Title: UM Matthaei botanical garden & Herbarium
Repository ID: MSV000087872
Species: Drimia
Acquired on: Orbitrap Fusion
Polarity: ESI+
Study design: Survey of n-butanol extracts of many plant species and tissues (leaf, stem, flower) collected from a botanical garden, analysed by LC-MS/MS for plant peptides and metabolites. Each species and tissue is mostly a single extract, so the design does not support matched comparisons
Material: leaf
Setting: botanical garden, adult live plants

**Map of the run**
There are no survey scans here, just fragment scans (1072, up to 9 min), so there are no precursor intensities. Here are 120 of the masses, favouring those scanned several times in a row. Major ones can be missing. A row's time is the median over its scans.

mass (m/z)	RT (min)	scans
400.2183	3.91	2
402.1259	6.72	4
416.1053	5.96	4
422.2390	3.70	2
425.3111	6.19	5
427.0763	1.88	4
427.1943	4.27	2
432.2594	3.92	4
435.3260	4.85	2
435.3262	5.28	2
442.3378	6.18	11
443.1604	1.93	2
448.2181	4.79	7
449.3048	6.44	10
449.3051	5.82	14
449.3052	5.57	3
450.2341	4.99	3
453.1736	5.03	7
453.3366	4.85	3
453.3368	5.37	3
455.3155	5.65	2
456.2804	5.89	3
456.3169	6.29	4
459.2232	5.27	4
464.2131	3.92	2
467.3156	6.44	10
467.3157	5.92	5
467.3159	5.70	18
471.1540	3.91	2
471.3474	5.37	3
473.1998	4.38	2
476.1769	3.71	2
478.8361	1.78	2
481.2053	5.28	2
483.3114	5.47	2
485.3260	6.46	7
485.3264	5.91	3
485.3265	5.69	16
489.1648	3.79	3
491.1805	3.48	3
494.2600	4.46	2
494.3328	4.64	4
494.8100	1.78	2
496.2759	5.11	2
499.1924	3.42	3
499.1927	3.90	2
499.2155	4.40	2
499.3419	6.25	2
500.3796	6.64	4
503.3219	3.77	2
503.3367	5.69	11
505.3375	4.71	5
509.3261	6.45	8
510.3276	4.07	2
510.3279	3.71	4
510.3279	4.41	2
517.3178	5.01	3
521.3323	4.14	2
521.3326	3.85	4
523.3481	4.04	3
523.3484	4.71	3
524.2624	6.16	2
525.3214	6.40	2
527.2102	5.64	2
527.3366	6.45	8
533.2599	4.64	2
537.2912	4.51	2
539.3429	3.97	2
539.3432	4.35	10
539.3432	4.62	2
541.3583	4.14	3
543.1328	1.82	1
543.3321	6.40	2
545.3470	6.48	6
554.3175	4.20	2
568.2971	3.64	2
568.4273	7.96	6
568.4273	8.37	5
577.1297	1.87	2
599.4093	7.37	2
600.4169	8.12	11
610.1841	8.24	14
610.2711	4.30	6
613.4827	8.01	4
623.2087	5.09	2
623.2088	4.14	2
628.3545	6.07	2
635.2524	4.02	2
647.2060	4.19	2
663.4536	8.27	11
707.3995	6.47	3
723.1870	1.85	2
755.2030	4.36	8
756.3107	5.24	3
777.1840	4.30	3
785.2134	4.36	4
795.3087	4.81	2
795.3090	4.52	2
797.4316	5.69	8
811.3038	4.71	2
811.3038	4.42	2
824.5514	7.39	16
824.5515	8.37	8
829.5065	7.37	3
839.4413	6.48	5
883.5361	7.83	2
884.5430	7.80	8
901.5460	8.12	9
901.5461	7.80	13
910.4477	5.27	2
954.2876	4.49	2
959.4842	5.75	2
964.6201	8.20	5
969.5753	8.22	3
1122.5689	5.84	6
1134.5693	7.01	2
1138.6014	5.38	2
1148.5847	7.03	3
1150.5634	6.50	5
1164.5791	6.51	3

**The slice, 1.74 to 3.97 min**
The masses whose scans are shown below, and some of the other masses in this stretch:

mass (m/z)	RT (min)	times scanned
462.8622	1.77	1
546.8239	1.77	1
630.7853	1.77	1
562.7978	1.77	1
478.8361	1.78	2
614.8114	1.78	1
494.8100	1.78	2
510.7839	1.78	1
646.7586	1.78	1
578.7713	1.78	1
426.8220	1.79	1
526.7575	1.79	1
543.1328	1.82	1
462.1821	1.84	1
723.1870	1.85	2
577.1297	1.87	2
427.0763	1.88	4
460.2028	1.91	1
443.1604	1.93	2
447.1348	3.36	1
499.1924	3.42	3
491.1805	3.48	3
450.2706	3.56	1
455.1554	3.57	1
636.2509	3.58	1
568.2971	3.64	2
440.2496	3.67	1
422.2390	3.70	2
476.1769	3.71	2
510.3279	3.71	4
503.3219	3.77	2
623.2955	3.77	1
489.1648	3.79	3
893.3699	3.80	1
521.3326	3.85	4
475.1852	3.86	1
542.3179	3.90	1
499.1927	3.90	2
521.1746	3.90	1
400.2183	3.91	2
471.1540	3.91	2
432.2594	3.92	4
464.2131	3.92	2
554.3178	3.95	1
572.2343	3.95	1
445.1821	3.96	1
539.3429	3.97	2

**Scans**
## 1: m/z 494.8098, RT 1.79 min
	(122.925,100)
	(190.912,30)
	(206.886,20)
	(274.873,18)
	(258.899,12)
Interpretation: Reads as inorganic or metal-containing ion. (p = 0.80)

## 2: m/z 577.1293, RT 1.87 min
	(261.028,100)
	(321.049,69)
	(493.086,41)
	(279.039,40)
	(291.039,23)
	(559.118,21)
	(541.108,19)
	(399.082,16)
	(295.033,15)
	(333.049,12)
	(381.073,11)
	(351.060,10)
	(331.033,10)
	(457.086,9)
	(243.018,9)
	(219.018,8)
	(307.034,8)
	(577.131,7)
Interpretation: Neutral losses: H2O to 559.118, 2 H2O to 541.108.

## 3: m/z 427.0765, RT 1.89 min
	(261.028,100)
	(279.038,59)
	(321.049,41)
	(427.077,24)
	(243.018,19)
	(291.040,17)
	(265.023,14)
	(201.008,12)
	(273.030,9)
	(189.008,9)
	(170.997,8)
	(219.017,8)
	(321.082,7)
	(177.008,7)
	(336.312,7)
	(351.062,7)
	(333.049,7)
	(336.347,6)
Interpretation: Neutral losses: C6H10O5 to 265.023. Candidate ion formulas, none certain: C16H21NaO10P+ 0.21.

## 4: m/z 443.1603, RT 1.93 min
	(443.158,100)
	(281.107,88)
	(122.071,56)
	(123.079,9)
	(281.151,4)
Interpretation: Best ion formula, uncertain: C18H27N4O7S+. (p = 0.67).
Peak assignments: 122.071: C6H8N3+; 123.079: C6H9N3+•; 281.107: C12H17N4O2S+; 281.151: C14H21N2O4+; 443.158: precursor
Ranked candidates for C18H26N4O7S [M+H]+: Cc1ncc(Cn2c(C)c(CCOC3OC(CO)C(O)C(O)C3O)sc2=O)c(N)n1 (in silico) 17%; not listed 83%

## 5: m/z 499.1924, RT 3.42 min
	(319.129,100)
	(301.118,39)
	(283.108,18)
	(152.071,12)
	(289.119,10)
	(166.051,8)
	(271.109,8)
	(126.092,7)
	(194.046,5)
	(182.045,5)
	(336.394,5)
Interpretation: Likely formula C22H30N2O11 ([M+H]+, ion C22H31N2O11+). (p = 0.86).
Peak assignments: 126.092: C7H12NO+; 152.071: C8H10NO2+; 166.051: C8H8NO3+; 182.045: C8H8NO4+; 194.046: C9H8NO4+; 271.109: C15H15N2O3+; 289.119: C15H17N2O4+; 301.118: C16H17N2O4+; 319.129: C16H19N2O5+

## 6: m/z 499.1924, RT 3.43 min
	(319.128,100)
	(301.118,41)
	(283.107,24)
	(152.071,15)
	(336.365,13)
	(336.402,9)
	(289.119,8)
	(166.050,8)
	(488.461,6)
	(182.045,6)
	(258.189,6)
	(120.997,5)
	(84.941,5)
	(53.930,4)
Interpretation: Likely formula C22H30N2O11 ([M+H]+, ion C22H31N2O11+). (p = 0.84).
Peak assignments: 152.071: C8H10NO2+; 166.050: C8H8NO3+; 182.045: C8H8NO4+; 289.119: C15H17N2O4+; 301.118: C16H17N2O4+; 319.128: C16H19N2O5+

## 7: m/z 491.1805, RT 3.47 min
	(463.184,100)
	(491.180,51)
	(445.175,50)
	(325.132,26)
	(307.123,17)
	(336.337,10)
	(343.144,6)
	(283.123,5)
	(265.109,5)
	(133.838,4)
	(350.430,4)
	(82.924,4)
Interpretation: Neutral losses: CH2O2 to 445.175. Candidate ion formulas, none certain: C19H31N4O9S+ 0.18.

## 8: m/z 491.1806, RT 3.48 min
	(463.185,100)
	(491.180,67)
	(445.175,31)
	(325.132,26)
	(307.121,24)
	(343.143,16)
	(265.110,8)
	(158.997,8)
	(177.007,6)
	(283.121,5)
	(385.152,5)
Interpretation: Neutral losses: CO to 463.185, CH2O2 to 445.175. Candidate ion formulas, none certain: C19H31N4O9S+ 0.17.

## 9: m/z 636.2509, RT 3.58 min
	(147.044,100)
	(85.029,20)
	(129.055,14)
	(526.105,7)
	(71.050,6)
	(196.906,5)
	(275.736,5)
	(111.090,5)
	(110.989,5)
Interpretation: Best ion formula, uncertain: C27H42NO16+. (p = 0.73).
Peak assignments: 71.050: C4H7O+; 85.029: C4H5O2+; 129.055: C6H9O3+; 147.044: C9H7O2+

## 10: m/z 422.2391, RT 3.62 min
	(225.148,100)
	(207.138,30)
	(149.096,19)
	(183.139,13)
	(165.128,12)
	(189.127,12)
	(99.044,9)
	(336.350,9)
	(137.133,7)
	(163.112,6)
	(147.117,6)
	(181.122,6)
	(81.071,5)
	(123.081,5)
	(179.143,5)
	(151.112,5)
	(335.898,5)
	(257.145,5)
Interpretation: Likely formula C19H32O9 ([M+NH4]+, ion C19H36NO9+). (p = 0.94).
Peak assignments: 81.071: C6H9+; 99.044: C5H7O2+; 123.081: C8H11O+; 137.133: C10H17+; 147.117: C11H15+; 149.096: C10H13O+; 151.112: C10H15O+; 163.112: C11H15O+; 165.128: C11H17O+; 179.143: C12H19O+; 181.122: C11H17O2+; 183.139: C11H19O2+; 189.127: C13H17O+; 207.138: C13H19O2+; 225.148: C13H21O3+

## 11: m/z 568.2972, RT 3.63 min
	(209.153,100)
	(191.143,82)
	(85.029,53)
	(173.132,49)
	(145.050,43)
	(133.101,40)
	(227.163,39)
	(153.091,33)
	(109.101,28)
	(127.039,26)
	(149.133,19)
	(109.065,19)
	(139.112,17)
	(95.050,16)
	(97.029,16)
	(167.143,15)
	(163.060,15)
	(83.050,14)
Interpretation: Likely formula C25H42O13 ([M+NH4]+, ion C25H46NO13+). (p = 0.97).
Peak assignments: 83.050: C5H7O+; 85.029: C4H5O2+; 95.050: C6H7O+; 97.029: C5H5O2+; 109.065: C7H9O+; 109.101: C8H13+; 127.039: C6H7O3+; 133.101: C10H13+; 139.112: C9H15O+; 145.050: C6H9O4+; 149.133: C11H17+; 153.091: C9H13O2+; 163.060: C6H11O5+; 167.143: C11H19O+; 173.132: C13H17+; 191.143: C13H19O+; 209.153: C13H21O2+; 227.163: C13H23O3+

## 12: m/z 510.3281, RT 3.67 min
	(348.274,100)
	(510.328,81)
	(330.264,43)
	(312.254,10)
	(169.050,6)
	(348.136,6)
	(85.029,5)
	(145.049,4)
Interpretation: Likely formula C24H47NO10 ([M+H]+, ion C24H48NO10+). (p = 0.96). Likely class: Fatty Acyls.
Peak assignments: 85.029: C4H5O2+; 145.049: C6H9O4+; 169.050: C8H9O4+; 312.254: C18H34NO3+; 330.264: C18H36NO4+; 348.274: C18H38NO5+; 510.328: precursor

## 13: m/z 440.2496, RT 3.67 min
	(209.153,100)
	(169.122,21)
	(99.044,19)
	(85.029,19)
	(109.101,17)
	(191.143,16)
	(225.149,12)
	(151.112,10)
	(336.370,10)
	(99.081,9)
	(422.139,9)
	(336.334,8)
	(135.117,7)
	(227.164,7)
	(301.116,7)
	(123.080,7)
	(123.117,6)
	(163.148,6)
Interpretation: Best ion formula, uncertain: C19H38NO10+. Another ion of the same compound would help confirm this. (p = 0.85).
Peak assignments: 85.029: C4H5O2+; 99.044: C5H7O2+; 99.081: C6H11O+; 109.101: C8H13+; 123.080: C8H11O+; 123.117: C9H15+; 135.117: C10H15+; 151.112: C10H15O+; 163.148: C12H19+; 169.122: C10H17O2+; 191.143: C13H19O+; 209.153: C13H21O2+; 225.149: C13H21O3+; 227.164: C13H23O3+

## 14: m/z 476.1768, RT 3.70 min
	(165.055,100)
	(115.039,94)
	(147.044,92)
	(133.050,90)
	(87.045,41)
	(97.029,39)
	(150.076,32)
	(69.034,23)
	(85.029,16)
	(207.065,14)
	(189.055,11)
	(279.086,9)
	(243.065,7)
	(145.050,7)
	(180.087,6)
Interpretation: Composition C20H30NO12+; not identified further. (p = 1.00).
Peak assignments: 69.034: C4H5O+; 85.029: C4H5O2+; 87.045: C4H7O2+; 97.029: C5H5O2+; 115.039: C5H7O3+; 133.050: C5H9O4+; 145.050: C6H9O4+; 147.044: C9H7O2+; 150.076: C5H12NO4+; 165.055: C9H9O3+; 180.087: C6H14NO5+; 189.055: C11H9O3+; 207.065: C11H11O4+; 243.065: C14H11O4+; 279.086: C14H15O6+

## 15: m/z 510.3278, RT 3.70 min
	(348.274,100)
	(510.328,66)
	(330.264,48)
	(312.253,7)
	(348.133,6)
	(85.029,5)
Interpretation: Likely formula C24H47NO10 ([M+H]+, ion C24H48NO10+). (p = 0.96). Likely class: Fatty Acyls.
Peak assignments: 85.029: C4H5O2+; 312.253: C18H34NO3+; 330.264: C18H36NO4+; 348.274: C18H38NO5+; 510.328: precursor

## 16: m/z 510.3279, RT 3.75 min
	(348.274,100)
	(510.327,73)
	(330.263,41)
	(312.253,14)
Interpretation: Likely formula C24H47NO10 ([M+H]+, ion C24H48NO10+). (p = 0.98). Likely class: Fatty Acyls.
Peak assignments: 312.253: C18H34NO3+; 330.263: C18H36NO4+; 348.274: C18H38NO5+; 510.327: precursor

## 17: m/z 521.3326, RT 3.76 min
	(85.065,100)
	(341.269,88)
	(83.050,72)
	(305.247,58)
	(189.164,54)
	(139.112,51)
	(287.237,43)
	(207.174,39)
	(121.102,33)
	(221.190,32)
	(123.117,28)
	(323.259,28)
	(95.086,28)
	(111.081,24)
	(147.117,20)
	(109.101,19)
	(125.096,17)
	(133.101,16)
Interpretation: Best ion formula, uncertain: C26H49O10+. (p = 0.69).
Peak assignments: 83.050: C5H7O+; 85.065: C5H9O+; 95.086: C7H11+; 109.101: C8H13+; 111.081: C7H11O+; 121.102: C9H13+; 123.117: C9H15+; 125.096: C8H13O+; 133.101: C10H13+; 139.112: C9H15O+; 147.117: C11H15+; 189.164: C14H21+; 207.174: C14H23O+; 221.190: C15H25O+; 323.259: C20H35O3+; 341.269: C20H37O4+

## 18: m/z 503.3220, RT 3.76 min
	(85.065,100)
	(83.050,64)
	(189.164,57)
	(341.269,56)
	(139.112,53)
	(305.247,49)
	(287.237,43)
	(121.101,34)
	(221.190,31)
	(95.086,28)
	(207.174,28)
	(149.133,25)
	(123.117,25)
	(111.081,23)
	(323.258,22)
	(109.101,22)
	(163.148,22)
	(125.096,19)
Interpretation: Neutral losses: C6H10O5 to 341.269, C6H12O6 to 323.258. Candidate ion formulas, none certain: C26H47O9+ 0.79. Top candidate: [M+H]+ of C26H46O9. Assuming C26H47O9+: fragments: 341.269 C20H37O4+, 323.258 C20H35O3+, 305.247 C20H33O2+, 221.190 C15H25O+, 207.174 C14H23O+, 189.164 C14H21+, 163.148 C12H19+, 149.133 C11H17+, 139.112 C9H15O+, 125.096 C8H13O+, 123.117 C9H15+, 121.101 C9H13+, 111.081 C7H11O+, 109.101 C8H13+, 95.086 C7H11+, 85.065 C5H9O+, 83.050 C5H7O+. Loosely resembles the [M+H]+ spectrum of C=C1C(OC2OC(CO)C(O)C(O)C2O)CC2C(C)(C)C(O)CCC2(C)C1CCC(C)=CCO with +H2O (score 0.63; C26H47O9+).

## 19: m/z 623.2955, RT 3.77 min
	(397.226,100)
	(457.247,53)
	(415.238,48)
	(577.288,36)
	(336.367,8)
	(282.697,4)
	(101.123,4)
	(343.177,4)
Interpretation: Neutral losses: CH2O2 to 577.288. Candidate ion formulas, none certain: C34H43N2O9+ 0.36.

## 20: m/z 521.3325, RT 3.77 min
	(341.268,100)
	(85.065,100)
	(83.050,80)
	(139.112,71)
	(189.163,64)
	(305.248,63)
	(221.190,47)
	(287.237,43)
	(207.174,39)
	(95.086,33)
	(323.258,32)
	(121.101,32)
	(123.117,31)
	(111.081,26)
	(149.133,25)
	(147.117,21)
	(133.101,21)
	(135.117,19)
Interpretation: Best ion formula, uncertain: C26H49O10+. (p = 0.69).
Peak assignments: 83.050: C5H7O+; 85.065: C5H9O+; 95.086: C7H11+; 111.081: C7H11O+; 121.101: C9H13+; 123.117: C9H15+; 133.101: C10H13+; 135.117: C10H15+; 139.112: C9H15O+; 147.117: C11H15+; 149.133: C11H17+; 189.163: C14H21+; 207.174: C14H23O+; 221.190: C15H25O+; 323.258: C20H35O3+; 341.268: C20H37O4+

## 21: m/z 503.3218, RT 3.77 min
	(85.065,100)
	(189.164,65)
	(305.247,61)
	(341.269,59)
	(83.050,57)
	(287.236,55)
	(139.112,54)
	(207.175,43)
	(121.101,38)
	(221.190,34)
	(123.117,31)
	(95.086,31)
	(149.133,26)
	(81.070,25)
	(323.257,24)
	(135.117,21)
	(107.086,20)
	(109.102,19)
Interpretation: Neutral losses: C6H10O5 to 341.269, C6H12O6 to 323.257. Candidate ion formulas, none certain: C26H47O9+ 0.79. Top candidate: [M+H]+ of C26H46O9. Assuming C26H47O9+: fragment formulas: 341.269 C20H37O4+, 323.257 C20H35O3+, 305.247 C20H33O2+, 221.190 C15H25O+, 207.175 C14H23O+, 189.164 C14H21+, 149.133 C11H17+, 139.112 C9H15O+, 135.117 C10H15+, 123.117 C9H15+, 121.101 C9H13+, 109.102 C8H13+, 107.086 C8H11+, 95.086 C7H11+, 85.065 C5H9O+, 83.050 C5H7O+, 81.070 C6H9+. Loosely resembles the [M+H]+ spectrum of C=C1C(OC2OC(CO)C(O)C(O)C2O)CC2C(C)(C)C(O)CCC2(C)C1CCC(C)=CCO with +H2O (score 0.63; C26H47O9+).

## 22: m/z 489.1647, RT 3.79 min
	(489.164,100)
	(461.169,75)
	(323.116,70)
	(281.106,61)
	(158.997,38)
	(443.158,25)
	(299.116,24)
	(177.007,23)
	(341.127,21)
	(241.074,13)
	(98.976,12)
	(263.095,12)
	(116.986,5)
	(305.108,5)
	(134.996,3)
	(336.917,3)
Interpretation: Neutral losses: CO to 461.169. Candidate ion formulas, none certain: C19H29N4O9S+ 0.12.

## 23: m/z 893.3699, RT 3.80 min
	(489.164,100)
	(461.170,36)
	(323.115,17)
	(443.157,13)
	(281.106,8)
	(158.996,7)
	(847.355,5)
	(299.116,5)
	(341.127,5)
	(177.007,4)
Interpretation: Best ion formula, uncertain: C40H61O22+. Another ion of the same compound would help confirm this. (p = 0.67).
Peak assignments: 443.157: C20H27O11+; 489.164: C39H21+

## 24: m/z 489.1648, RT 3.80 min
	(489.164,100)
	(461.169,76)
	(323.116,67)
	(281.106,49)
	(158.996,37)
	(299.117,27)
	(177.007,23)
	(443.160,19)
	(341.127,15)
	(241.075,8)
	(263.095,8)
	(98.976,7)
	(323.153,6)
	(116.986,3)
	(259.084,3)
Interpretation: Neutral losses: CO to 461.169, CH2O2 to 443.160. Candidate ion formulas, none certain: C19H29N4O9S+ 0.13.

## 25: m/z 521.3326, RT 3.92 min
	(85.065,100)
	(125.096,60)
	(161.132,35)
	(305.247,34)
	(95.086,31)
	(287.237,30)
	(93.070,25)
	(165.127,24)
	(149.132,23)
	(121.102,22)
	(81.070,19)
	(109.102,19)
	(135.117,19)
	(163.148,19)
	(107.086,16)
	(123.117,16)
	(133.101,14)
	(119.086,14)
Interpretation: Fragments with one fitting formula: 163.148 C12H19+, 161.132 C12H17+, 149.132 C11H17+, 135.117 C10H15+, 133.101 C10H13+, 125.096 C8H13O+, 123.117 C9H15+, 121.102 C9H13+, 119.086 C9H11+, 109.102 C8H13+, 107.086 C8H11+, 95.086 C7H11+, 93.070 C7H9+, 85.065 C5H9O+, 81.070 C6H9+. Candidate ion formulas, none certain: C27H45N4O6+ 0.13.

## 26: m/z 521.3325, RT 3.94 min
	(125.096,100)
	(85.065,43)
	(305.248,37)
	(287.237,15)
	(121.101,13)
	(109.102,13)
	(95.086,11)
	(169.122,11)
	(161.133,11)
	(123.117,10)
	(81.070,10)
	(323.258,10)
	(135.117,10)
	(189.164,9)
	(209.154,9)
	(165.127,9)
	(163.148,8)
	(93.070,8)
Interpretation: Fragments with one fitting formula: 163.148 C12H19+, 161.133 C12H17+, 135.117 C10H15+, 125.096 C8H13O+, 123.117 C9H15+, 121.101 C9H13+, 109.102 C8H13+, 95.086 C7H11+, 93.070 C7H9+, 85.065 C5H9O+, 81.070 C6H9+. Candidate ion formulas, none certain: C27H45N4O6+ 0.14.

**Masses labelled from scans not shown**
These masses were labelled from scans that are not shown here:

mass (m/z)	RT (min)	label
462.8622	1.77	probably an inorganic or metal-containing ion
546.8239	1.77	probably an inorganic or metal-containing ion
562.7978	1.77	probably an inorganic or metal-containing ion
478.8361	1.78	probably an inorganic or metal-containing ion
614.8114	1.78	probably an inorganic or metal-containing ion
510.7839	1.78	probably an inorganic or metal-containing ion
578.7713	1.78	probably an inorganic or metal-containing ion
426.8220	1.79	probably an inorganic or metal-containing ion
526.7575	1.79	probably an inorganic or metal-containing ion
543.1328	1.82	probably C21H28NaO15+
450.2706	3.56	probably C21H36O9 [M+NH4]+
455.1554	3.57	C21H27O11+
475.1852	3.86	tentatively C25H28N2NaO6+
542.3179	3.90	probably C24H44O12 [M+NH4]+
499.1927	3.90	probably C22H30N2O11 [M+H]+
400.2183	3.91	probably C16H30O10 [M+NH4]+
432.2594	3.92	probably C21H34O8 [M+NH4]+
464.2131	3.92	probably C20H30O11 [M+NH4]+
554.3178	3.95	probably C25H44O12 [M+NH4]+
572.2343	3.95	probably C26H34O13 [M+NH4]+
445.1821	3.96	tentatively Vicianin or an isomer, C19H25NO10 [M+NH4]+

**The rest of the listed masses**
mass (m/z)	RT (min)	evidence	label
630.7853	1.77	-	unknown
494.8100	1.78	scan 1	probably an inorganic or metal-containing ion
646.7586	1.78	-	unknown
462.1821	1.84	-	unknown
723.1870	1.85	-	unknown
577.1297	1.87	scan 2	unknown
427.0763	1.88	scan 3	unknown
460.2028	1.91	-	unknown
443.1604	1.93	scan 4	tentatively C18H27N4O7S+
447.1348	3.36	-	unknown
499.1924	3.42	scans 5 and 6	probably C22H30N2O11 [M+H]+
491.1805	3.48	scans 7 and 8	unknown
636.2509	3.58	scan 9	tentatively C27H42NO16+
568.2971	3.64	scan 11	probably C25H42O13 [M+NH4]+
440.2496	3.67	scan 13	tentatively C19H38NO10+
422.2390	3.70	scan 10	probably C19H32O9 [M+NH4]+
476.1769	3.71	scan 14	C20H30NO12+
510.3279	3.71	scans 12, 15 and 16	probably C24H47NO10 [M+H]+
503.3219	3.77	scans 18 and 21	unknown
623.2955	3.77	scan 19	unknown
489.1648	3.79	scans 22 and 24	unknown
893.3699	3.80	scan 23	tentatively C40H61O22+
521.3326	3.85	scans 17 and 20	tentatively C26H49O10+
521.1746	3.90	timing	probably [M+Na]+ of the molecule that gives 499.1927 (C22H30N2O11)
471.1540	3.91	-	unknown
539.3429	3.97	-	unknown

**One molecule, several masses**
- At 3.90 min, 2 masses probably come from one molecule, C22H30N2O11: 499.1927 [M+H]+ and 521.1746 [M+Na]+.